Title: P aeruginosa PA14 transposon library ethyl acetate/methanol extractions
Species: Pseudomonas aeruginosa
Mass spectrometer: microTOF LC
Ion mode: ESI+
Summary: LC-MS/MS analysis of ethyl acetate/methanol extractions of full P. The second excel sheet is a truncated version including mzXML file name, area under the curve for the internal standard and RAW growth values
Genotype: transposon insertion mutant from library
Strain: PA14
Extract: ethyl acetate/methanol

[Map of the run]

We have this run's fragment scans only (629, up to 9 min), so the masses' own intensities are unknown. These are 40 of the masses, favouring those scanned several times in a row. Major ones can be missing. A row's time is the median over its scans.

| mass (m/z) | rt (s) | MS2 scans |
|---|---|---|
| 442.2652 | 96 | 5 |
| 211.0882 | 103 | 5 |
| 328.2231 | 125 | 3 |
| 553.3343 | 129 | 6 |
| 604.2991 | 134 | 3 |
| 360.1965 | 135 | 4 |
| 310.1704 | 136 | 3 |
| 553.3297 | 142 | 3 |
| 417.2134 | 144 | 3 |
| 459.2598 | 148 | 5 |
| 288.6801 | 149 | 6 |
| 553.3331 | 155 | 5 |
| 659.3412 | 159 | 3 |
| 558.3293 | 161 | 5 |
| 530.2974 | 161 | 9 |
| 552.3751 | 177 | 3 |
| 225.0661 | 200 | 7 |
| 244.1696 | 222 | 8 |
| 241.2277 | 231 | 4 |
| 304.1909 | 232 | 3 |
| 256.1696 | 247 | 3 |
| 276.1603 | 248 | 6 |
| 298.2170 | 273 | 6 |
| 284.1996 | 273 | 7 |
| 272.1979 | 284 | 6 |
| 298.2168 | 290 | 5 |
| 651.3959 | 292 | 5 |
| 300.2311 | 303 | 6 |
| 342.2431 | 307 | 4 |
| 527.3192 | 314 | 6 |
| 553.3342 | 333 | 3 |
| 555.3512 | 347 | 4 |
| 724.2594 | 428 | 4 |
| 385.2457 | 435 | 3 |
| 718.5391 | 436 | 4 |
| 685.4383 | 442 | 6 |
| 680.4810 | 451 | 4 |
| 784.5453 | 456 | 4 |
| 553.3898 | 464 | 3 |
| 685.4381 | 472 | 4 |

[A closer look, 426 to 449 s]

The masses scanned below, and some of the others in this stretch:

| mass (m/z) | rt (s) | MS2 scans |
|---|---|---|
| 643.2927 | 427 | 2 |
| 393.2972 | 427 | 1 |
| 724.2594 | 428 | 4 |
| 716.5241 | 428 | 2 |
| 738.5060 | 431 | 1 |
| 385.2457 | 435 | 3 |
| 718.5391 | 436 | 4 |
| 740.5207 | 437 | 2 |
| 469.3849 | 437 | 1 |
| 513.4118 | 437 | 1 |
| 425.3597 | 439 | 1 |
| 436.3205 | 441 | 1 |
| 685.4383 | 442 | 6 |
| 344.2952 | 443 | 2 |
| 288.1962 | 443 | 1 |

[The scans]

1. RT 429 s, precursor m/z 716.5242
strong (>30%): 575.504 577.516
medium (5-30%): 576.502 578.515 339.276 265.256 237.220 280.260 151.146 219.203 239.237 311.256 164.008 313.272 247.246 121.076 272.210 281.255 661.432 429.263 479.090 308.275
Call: Probably PE 34:2, C39H74NO8P, as [M+H]+.
Assigned peaks: m/z 151.146 C11H19+; m/z 237.220 C16H29O+; m/z 239.237 C16H31O+; m/z 265.256 C18H33O+; m/z 311.256 C19H35O3+; m/z 313.272 C19H37O3+; m/z 429.263 C19H42O8P+; m/z 575.504 C37H67O4+ loss of C2H8NO4P; m/z 576.502 C36H66NO4+ loss of C3H9O4P; m/z 578.515 C36H68NO4+ loss of C3H7O4P

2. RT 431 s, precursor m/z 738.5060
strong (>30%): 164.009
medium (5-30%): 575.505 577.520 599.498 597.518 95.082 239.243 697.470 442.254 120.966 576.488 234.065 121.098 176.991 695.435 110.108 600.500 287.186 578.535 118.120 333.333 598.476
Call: Comes out with scan 1, and the two masses fit one molecule, C39H74NO8P, as [M+H]+ there and [M+Na]+ here. The ion is then C39H74NNaO8P+.
Assigned peaks: m/z 176.991 C3H7NaO5P+; m/z 442.254 C19H41NO8P+; m/z 697.470 C37H71NaO8P+ loss of C2H3N

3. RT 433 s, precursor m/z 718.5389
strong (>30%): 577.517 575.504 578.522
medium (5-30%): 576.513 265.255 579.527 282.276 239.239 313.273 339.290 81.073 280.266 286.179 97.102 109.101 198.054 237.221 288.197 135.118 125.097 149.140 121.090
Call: Probably PE 34:1, C39H76NO8P, as [M+H]+.
Assigned peaks: m/z 97.102 C7H13+; m/z 109.101 C8H13+; m/z 125.097 C8H13O+; m/z 135.118 C10H15+; m/z 237.221 C16H29O+; m/z 239.239 C16H31O+; m/z 265.255 C18H33O+; m/z 280.266 C18H34NO+; m/z 288.197 C18H26NO2+; m/z 313.273 C19H37O3+; m/z 339.290 C21H39O3+; m/z 575.504 C37H67O4+; m/z 577.517 C37H69O4+ loss of C2H8NO4P

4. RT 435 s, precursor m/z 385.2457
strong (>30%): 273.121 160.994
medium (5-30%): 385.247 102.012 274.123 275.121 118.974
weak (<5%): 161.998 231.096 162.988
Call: C19H37N4S2+; most likely C19H36N4S2 as [M+H]+. No structure assigned.
Assigned peaks: m/z 118.974 C2H3N2S2+; m/z 231.096 C10H19N2S2+ loss of C9H18N2; m/z 273.121 C11H21N4S2+ loss of C8H16; m/z 385.247 C19H37N4S2+ (precursor)
Ranked candidates for C19H36N4S2 [M+H]+: 4,6-bis(octylsulfanyl)-1,3,5-triazin-2-amine, CCCCCCCCSc1nc(N)nc(SCCCCCCCC)n1: 0.23; 6-(dioctylamino)-1H-1,3,5-triazine-2,4-dithione, CCCCCCCCN(CCCCCCCC)c1nc(=S)[nH]c(=S)[nH]1: 0.09; CCCCC(CC)CSc1nc(N)nc(SCC(CC)CCCC)n1 (in silico): 0.07; 6-[bis(2-ethylhexyl)amino]-1H-1,3,5-triazine-2,4-dithione, CCCCC(CC)CN(CC(CC)CCCC)c1nc(=S)[nH]c(=S)[nH]1: 0.03; other: 0.58

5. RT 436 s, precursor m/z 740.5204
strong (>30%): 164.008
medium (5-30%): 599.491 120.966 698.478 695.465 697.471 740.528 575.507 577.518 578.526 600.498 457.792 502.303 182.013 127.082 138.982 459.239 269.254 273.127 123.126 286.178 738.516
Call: Appears at about the same time as scan 3, and the two masses fit one molecule, C39H76NO8P, as [M+H]+ there and [M+Na]+ here. Probably PE 34:1, C39H76NO8P, as [M+Na]+.
Assigned peaks: m/z 164.008 C2H8NNaO4P+; m/z 695.465 C37H69NaO8P+ loss of C2H7N; m/z 697.471 C37H71NaO8P+ loss of C2H5N; m/z 698.478 C36H70NNaO8P+ loss of C3H6; m/z 740.528 C39H76NNaO8P+ (precursor)

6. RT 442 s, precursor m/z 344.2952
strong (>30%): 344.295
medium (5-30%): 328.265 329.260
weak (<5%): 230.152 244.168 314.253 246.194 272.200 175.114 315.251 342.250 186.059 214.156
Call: Tentative composition C23H38NO+. A better scan would help confirm this.
Assigned peaks: m/z 175.114 C12H15O+ loss of C11H23N; m/z 230.152 C15H20NO+ loss of C8H18; m/z 244.168 C16H22NO+ loss of C7H16; m/z 272.200 C18H26NO+ loss of C5H12; m/z 328.265 C22H34NO+ loss of CH4; m/z 344.295 C23H38NO+ (precursor)

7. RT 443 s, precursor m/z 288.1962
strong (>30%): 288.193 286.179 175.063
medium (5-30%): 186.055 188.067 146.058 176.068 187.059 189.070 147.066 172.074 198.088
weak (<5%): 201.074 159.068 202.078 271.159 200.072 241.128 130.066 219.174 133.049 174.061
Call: Ion formula C18H26NO2+; adduct and structure open.

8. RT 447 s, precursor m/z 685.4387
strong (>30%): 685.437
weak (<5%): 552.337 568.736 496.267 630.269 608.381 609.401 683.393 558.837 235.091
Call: Tentative composition C42H63NaO4P+. Another ion of the same compound would help confirm this.

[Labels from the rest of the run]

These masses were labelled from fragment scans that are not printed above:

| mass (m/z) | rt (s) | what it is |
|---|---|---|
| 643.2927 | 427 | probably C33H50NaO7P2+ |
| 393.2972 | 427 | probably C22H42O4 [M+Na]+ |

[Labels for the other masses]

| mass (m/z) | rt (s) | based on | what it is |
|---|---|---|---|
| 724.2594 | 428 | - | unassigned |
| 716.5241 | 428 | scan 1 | likely PE 34:2, C39H74NO8P [M+H]+ |
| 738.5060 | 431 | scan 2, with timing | probably [M+Na]+ of the molecule that gives 716.5241 (likely PE 34:2) |
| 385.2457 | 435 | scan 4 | probably C19H36N4S2 [M+H]+ |
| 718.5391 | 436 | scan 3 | likely PE 34:1, C39H76NO8P [M+H]+ |
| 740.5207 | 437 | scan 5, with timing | probably [M+Na]+ of the molecule that gives 718.5391 (likely PE 34:1) |
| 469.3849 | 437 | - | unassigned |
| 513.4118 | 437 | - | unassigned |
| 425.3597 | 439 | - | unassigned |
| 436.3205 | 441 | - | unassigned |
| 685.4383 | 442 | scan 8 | tentatively C42H63NaO4P+ |
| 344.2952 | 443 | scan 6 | tentatively C23H38NO+ |
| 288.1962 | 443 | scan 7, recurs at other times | probably C18H26NO2+ (perhaps background, or a peak's tail) |

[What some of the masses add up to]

- At 428 s, 2 masses probably come from one molecule, likely PE 34:2 (C39H74NO8P): 716.5241 [M+H]+ and 738.5060 [M+Na]+.
- At 436 s, 2 masses probably come from one molecule, likely PE 34:1 (C39H76NO8P): 718.5391 [M+H]+ and 740.5207 [M+Na]+.